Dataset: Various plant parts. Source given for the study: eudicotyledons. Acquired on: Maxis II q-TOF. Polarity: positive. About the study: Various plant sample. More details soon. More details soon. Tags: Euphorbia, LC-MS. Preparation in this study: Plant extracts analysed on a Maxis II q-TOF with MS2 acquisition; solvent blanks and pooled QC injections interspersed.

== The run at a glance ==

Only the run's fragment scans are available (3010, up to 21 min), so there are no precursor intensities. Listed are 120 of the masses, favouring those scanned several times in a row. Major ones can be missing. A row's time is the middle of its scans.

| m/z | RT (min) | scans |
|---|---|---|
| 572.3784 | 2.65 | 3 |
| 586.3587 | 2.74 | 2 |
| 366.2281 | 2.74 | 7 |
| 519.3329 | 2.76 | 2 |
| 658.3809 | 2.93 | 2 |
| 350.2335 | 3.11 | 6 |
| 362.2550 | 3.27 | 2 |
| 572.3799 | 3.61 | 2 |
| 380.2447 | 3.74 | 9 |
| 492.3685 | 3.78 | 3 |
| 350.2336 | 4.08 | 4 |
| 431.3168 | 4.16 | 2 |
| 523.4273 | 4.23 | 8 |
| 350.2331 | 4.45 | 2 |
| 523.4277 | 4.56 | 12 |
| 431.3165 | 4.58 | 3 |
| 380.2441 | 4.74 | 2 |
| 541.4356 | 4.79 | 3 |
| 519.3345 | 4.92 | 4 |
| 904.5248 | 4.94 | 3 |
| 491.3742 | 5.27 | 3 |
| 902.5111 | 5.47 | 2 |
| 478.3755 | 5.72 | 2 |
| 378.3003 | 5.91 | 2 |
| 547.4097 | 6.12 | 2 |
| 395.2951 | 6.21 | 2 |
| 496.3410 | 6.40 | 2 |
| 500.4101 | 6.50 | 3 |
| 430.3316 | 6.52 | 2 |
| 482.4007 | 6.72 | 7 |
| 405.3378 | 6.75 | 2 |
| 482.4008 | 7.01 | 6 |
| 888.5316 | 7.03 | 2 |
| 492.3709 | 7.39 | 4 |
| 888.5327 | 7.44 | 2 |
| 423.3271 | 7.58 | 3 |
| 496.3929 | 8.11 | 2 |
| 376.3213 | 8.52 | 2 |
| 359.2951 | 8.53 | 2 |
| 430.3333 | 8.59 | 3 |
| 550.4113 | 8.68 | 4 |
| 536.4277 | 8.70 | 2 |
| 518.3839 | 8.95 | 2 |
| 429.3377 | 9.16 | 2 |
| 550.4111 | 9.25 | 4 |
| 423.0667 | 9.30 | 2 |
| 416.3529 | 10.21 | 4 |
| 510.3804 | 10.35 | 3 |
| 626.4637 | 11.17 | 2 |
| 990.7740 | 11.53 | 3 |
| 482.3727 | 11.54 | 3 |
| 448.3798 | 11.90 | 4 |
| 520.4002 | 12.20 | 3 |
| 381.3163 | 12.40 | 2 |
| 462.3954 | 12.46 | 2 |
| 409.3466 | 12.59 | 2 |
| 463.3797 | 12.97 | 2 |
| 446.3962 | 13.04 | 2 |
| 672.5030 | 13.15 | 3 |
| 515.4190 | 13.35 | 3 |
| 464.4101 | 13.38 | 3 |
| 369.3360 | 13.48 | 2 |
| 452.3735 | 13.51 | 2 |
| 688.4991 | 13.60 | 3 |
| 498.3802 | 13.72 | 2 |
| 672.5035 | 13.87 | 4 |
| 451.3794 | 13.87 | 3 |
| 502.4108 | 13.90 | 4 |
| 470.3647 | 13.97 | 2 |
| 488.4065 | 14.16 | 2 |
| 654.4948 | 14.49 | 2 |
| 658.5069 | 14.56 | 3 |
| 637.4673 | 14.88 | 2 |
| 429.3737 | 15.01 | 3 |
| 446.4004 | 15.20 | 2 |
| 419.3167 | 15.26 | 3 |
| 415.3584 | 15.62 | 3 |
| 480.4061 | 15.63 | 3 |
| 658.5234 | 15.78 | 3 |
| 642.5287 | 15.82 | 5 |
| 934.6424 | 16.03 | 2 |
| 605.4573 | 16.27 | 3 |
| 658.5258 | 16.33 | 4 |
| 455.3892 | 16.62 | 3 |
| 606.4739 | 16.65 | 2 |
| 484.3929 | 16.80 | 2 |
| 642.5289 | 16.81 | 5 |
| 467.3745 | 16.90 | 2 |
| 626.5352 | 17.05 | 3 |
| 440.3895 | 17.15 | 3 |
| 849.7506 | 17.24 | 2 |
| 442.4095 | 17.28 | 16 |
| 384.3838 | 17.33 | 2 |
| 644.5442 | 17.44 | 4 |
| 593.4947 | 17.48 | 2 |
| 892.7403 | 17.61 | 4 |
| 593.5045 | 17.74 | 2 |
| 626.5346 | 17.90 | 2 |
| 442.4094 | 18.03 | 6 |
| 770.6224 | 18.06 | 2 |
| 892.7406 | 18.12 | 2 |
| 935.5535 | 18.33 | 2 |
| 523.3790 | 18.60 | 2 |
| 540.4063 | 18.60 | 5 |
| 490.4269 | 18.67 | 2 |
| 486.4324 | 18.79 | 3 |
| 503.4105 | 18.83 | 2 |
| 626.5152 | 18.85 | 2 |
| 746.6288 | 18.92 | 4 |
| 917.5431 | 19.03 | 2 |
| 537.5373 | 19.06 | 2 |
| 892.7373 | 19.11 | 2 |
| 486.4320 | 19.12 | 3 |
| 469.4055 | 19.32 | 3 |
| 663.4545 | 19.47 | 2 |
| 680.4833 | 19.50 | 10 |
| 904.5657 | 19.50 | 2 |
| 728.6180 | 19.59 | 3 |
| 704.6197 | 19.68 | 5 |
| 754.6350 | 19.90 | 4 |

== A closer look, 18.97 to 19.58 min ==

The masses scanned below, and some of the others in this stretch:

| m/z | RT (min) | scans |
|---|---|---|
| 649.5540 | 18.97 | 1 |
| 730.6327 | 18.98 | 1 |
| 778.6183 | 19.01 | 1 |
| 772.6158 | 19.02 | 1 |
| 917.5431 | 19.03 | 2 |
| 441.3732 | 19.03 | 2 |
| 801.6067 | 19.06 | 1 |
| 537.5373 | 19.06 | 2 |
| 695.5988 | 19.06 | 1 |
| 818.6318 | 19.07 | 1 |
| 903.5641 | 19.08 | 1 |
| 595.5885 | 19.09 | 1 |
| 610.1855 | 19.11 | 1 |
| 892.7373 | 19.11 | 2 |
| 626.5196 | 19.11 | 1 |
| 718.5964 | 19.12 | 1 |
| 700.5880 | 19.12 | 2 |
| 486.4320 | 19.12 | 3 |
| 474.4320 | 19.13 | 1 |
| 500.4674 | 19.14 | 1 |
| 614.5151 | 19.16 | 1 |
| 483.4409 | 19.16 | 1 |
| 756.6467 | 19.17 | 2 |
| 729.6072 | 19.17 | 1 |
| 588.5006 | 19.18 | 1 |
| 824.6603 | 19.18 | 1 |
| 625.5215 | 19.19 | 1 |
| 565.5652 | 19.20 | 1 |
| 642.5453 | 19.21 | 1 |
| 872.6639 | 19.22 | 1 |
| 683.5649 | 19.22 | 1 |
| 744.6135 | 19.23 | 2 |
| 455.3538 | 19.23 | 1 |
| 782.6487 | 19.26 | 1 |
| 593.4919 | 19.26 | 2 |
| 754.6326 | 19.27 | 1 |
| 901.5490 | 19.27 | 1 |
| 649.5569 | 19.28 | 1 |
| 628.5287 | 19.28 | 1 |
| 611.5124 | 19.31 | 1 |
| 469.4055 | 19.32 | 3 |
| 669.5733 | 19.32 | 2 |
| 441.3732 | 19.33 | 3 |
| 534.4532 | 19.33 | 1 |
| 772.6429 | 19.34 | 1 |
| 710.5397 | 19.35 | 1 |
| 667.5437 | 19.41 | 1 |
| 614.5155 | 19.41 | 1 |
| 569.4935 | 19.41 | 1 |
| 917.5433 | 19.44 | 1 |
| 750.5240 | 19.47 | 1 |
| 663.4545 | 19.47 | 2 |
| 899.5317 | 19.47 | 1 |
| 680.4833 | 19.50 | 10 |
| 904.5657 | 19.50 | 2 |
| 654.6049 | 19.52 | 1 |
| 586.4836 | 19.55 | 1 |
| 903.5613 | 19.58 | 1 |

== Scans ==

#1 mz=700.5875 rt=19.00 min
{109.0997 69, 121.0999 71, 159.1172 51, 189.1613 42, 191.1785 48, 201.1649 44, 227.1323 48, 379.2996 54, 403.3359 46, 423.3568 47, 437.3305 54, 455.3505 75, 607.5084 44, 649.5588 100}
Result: Best ion formula, uncertain: C44H78NO5+.

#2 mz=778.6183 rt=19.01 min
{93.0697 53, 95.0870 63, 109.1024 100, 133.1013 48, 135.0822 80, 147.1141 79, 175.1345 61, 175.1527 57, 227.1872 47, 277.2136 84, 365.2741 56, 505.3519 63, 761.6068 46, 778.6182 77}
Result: Small ions: 93.0697 C7H9+.

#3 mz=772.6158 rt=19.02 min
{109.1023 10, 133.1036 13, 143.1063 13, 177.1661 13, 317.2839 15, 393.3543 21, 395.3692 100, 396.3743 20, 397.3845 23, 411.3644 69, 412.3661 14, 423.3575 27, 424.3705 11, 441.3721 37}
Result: Unassigned.

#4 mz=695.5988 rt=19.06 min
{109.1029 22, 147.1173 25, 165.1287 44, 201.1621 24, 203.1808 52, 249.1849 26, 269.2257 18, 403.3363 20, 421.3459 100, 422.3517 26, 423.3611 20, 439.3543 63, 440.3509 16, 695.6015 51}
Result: Best ion formula, uncertain: C46H79O4+.

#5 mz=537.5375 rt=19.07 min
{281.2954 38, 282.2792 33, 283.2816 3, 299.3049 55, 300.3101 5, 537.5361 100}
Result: Tentatively N-[2-(hexadecanoylamino)ethyl]hexadecanamide, CCCCCCCCCCCCCCCC(=O)NCCNC(=O)CCCCCCCCCCCCCCC or a related isomer (C34H68N2O2, [M+H]+). Confidence 0.66. Class: Fatty Acyls.

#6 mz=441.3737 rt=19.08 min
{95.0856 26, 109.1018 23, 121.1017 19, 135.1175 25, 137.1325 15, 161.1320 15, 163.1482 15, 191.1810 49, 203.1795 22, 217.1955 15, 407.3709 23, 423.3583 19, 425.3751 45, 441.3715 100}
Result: Composition C30H49O2+; not identified further.

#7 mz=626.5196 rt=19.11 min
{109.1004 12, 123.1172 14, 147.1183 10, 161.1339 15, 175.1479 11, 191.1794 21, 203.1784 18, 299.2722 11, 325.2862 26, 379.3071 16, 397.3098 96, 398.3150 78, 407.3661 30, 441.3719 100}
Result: Small ions: 109.1004 C8H13+.

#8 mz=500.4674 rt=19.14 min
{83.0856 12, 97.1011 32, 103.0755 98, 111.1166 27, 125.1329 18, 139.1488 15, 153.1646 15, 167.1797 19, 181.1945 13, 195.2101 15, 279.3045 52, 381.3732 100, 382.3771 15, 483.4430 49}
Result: Ion C30H62NO4+, likely [M+NH4]+ of C30H58O4; structure open. Confidence 0.92.

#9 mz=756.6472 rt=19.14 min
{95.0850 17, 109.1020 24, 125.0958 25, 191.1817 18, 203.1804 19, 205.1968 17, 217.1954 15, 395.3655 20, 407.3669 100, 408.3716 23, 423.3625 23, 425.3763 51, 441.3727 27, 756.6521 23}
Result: Ion C48H86NO5+, likely [M+NH4]+ of C48H82O5; structure open. Confidence 0.80.

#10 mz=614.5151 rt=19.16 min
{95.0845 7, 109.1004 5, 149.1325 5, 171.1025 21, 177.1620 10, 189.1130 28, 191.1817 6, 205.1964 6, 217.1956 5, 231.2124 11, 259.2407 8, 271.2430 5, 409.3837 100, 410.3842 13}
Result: Best ion formula, uncertain: C39H68NO4+. Another ion of the same compound would help confirm this. Confidence 0.76.

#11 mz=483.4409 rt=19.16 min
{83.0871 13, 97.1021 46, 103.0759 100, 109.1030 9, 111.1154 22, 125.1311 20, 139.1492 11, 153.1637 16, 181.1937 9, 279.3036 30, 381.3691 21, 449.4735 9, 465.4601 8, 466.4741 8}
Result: Elutes with scan 8, and together they fit one molecule, C30H58O4, as [M+NH4]+ there and [M+H]+ here. The ion is then C30H59O4+.

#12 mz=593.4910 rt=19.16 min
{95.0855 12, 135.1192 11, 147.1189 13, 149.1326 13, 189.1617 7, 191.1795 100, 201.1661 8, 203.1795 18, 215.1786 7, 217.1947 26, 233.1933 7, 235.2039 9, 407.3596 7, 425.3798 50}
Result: Ion C40H65O3+, likely [M+H]+ of C40H64O3; structure open. Confidence 0.96. Class: Prenol lipids.

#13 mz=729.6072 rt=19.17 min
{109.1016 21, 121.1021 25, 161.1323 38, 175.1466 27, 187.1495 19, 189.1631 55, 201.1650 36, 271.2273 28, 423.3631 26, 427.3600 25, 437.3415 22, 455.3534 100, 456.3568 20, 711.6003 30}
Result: Best ion formula, uncertain: C46H81O6+. Another ion of the same compound would help confirm this. Confidence 0.74.

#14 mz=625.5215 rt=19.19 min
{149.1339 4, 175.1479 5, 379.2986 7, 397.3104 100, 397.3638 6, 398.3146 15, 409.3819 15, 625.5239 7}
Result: Best ion formula, uncertain: C41H69O4+. Confidence 0.58.

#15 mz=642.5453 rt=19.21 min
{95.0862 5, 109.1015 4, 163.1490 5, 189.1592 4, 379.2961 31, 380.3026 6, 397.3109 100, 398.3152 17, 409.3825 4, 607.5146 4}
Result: Composition C41H72NO4+; not identified further. Confidence 0.92.
Candidates for C41H68O4 [M+NH4]+, with the chance of each: 13% CCCCCCCCCCCCCC(=O)OC1CCC2(C)C(=CCC3C2CCC2(C)C3CC3OC4(CCC(C)CO4)C(C)C32)C1 | 87% none of these

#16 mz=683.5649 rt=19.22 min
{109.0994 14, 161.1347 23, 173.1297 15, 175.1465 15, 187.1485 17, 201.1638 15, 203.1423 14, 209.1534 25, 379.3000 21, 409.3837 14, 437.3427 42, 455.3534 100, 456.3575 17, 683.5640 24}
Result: Not annotated.

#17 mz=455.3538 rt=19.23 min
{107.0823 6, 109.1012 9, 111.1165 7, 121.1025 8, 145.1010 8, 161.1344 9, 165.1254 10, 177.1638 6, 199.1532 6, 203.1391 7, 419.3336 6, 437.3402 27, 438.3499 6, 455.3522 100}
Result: Losses from the precursor: 2 H2O to 419.3336. Composition C30H47O3+; not identified further.

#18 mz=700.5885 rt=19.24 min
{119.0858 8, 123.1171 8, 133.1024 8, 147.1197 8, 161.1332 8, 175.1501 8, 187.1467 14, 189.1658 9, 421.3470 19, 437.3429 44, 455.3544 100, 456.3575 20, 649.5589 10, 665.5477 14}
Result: Small ions: 119.0858 C9H11+.

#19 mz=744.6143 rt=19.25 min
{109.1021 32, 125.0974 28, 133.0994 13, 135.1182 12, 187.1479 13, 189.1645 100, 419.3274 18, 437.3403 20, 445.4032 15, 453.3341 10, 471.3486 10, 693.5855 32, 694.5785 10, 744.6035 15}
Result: Best ion formula, uncertain: C46H82NO6+. Confidence 0.88.

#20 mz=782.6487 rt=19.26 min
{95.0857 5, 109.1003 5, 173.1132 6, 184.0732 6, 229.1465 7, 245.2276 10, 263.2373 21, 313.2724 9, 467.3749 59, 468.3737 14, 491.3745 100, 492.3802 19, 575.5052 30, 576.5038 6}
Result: Composition C46H88NO8+; not identified further.

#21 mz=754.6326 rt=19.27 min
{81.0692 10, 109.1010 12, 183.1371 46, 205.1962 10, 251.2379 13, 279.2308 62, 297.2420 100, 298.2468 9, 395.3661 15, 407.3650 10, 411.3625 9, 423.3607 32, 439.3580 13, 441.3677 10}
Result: Small ions: 109.1010 C8H13+, 81.0692 C6H9+.

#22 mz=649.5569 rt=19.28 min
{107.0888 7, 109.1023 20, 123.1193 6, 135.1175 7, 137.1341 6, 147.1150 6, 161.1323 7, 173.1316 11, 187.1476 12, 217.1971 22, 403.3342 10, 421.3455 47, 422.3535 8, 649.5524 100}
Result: Best ion formula, uncertain: C44H73O3+.

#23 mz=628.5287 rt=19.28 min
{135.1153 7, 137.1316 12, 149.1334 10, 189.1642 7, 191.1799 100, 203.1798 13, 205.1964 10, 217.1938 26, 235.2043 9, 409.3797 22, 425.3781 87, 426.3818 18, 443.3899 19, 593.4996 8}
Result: Ion C40H70NO4+, likely [M+NH4]+ of C40H66O4; structure open. Confidence 0.99. Class: Prenol lipids.

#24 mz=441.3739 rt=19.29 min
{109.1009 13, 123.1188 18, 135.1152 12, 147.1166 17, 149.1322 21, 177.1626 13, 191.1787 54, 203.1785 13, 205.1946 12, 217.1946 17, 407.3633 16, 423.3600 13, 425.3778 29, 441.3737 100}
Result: Composition C30H49O2+; not identified further.

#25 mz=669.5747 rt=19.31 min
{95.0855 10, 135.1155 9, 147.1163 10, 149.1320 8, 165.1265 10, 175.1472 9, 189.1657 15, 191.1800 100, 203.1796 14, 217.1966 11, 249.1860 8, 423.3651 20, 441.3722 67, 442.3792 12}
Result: Small ions: 95.0855 C7H11+.

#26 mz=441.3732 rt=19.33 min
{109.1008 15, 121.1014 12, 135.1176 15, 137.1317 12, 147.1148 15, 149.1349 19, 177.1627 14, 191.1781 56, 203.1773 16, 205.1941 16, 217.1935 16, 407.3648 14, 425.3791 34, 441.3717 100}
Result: Composition C30H49O2+; not identified further.

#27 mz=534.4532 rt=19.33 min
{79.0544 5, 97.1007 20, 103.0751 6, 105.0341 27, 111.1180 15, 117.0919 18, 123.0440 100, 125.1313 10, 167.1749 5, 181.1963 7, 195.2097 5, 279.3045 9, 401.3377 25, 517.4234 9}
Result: Composition C33H60NO4+; not identified further. Confidence 0.96.
Candidates for C33H56O4 [M+NH4]+, with the chance of each: 13% [18-(2-ethylhexoxy)-18-oxooctadecan-7-yl] benzoate, CCCCCCC(CCCCCCCCCCC(=O)OCC(CC)CCCC)OC(=O)c1ccccc1 | 10% (18-octoxy-18-oxooctadecyl) benzoate, CCCCCCCCOC(=O)CCCCCCCCCCCCCCCCCOC(=O)c1ccccc1 | 5% (18-octan-3-yloxy-18-oxooctadecyl) benzoate, CCCCCC(CC)OC(=O)CCCCCCCCCCCCCCCCCOC(=O)c1ccccc1 | 72% none of these

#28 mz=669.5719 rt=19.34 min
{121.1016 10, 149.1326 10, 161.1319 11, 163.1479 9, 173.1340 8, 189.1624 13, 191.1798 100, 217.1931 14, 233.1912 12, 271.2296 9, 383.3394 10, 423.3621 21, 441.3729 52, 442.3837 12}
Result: No annotation.

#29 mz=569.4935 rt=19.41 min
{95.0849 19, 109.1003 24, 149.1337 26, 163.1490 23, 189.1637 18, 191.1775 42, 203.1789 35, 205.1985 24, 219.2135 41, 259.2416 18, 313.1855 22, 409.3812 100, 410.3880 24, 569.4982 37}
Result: Best ion formula, uncertain: C38H65O3+. Confidence 0.80.
Candidates for C38H64O3 [M+H]+, with the chance of each: 13% CC1(C)CCC2(CCCCCCCCC(=O)O)CCC3(C)C(=CCC4C5(C)CCC(O)C(C)(C)C5CCC43C)C2C1 | 8% C=C(C)C1CCC2(COC(=O)CCCCCCC)CCC3(C)C(CCC4C5(C)CCC(O)C(C)(C)C5CCC43C)C12 | 7% C=C(C)C1CCC2(C(=O)OCCCCCCCC)CCC3(C)C(CCC4C5(C)CCC(O)C(C)(C)C5CCC43C)C12 | 72% none of these

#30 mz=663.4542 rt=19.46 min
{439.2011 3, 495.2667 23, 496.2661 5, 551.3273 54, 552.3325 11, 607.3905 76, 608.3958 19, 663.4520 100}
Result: Putatively Tris(2,4-di-tert-butylphenyl)phosphate (C42H63O4P, [M+H]+): c1cc(OP(=O)(Oc2ccc(C(C)(C)C)cc2C(C)(C)C)Oc2ccc(C(C)(C)C)cc2C(C)(C)C)c(C(C)(C)C)cc1C(C)(C)C

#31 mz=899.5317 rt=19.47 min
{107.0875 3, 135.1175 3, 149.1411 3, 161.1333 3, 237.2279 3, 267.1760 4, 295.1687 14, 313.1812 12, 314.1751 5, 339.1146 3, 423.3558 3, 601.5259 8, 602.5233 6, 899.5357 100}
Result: Not annotated.

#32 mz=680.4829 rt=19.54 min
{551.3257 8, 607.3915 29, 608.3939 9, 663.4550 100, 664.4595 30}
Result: Appears at about the same time as scan 30, and the two masses fit one molecule, C42H63O4P, as [M+H]+ there and [M+NH4]+ here. Losses from the precursor: NH3 to 663.4550. [M+NH4]+ of C42H63O4P, probably Tris(2,4-di-tert-butylphenyl)phosphate, CC(C)(C)c1ccc(OP(=O)(Oc2ccc(C(C)(C)C)cc2C(C)(C)C)Oc2ccc(C(C)(C)C)cc2C(C)(C)C)c(C(C)(C)C)c1. A better scan would help confirm this. Confidence 0.74.
Candidates for C42H63O4P [M+NH4]+, with the chance of each: 74% Tris(2,4-di-tert-butylphenyl)phosphate, CC(C)(C)c1ccc(OP(=O)(Oc2ccc(C(C)(C)C)cc2C(C)(C)C)Oc2ccc(C(C)(C)C)cc2C(C)(C)C)c(C(C)(C)C)c1 | 26% none of these

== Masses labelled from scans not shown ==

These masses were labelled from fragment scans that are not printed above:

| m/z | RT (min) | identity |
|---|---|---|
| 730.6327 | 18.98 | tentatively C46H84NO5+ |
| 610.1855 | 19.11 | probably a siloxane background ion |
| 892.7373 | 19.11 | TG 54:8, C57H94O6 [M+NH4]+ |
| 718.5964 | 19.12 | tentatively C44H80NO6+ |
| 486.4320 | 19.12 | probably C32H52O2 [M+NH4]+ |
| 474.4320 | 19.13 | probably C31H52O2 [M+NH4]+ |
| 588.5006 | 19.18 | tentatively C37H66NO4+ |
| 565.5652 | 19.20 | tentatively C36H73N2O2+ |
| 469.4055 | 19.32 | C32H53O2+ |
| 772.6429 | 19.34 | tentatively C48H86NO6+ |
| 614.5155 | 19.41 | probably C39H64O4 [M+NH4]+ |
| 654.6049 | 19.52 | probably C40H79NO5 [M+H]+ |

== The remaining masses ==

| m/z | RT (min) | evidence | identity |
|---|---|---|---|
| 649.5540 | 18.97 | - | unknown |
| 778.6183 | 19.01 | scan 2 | unknown |
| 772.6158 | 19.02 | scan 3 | unknown |
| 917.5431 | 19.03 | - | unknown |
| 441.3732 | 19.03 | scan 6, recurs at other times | probably C30H49O2+ (perhaps background, or a peak's tail) |
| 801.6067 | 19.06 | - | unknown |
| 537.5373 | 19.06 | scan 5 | tentatively N-[2-(hexadecanoylamino)ethyl]hexadecanamide or an isomer, C34H68N2O2 [M+H]+, usually a lab contaminant |
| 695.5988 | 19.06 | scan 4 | tentatively C46H79O4+ |
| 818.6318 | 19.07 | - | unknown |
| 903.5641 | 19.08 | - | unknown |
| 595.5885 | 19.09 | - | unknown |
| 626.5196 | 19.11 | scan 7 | unknown |
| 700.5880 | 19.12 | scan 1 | tentatively C44H78NO5+ |
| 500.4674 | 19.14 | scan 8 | probably C30H58O4 [M+NH4]+ |
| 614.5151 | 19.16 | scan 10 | tentatively C39H68NO4+ |
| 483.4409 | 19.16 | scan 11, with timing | probably [M+H]+ of the molecule that gives 500.4674 (C30H58O4) |
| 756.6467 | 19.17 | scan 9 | probably C48H82O5 [M+NH4]+ |
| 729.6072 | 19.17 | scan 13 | tentatively C46H81O6+ |
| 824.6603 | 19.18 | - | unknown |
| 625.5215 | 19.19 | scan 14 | tentatively C41H69O4+ |
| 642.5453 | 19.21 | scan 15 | C41H72NO4+ |
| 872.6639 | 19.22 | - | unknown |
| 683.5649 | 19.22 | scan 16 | unknown |
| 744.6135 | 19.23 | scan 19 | tentatively C46H82NO6+ |
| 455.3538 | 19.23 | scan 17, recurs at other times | probably C30H47O3+ (perhaps background, or a peak's tail) |
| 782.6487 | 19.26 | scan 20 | probably C46H88NO8+ |
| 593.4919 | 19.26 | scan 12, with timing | probably [M+H-H2O]+ of the molecule that gives 628.5287 (C40H66O4) |
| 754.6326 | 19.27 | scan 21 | unknown |
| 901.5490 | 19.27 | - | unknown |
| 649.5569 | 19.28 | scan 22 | tentatively C44H73O3+ |
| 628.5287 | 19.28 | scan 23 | probably C40H66O4 [M+NH4]+ |
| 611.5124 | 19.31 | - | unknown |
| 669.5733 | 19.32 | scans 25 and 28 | unknown |
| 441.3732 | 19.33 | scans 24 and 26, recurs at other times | probably C30H49O2+ (perhaps background, or a peak's tail) |
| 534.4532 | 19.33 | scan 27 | C33H60NO4+ |
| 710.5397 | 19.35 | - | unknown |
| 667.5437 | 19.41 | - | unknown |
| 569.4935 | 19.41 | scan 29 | tentatively C38H65O3+ |
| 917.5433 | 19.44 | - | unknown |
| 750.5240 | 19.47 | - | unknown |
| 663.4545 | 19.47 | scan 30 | putatively Tris(2,4-di-tert-butylphenyl)phosphate, C42H63O4P [M+H]+, usually a lab contaminant |
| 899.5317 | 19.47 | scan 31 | unknown |
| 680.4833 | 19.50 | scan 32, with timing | probably [M+NH4]+ of the molecule that gives 663.4545 (putatively Tris(2,4-di-tert-butylphenyl)phosphate), usually a lab contaminant |
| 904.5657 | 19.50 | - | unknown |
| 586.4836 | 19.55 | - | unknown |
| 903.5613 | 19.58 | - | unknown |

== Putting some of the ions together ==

- At 19.14 min, 2 masses probably come from one molecule, C30H58O4: 500.4674 [M+NH4]+ and 483.4409 [M+H]+.
- At 19.28 min, 2 masses probably come from one molecule, C40H66O4: 628.5287 [M+NH4]+ and 593.4919 [M+H-H2O]+.
- At 19.47 min, 2 masses probably come from one molecule, putatively Tris(2,4-di-tert-butylphenyl)phosphate (C42H63O4P), usually a lab contaminant: 663.4545 [M+H]+ and 680.4833 [M+NH4]+.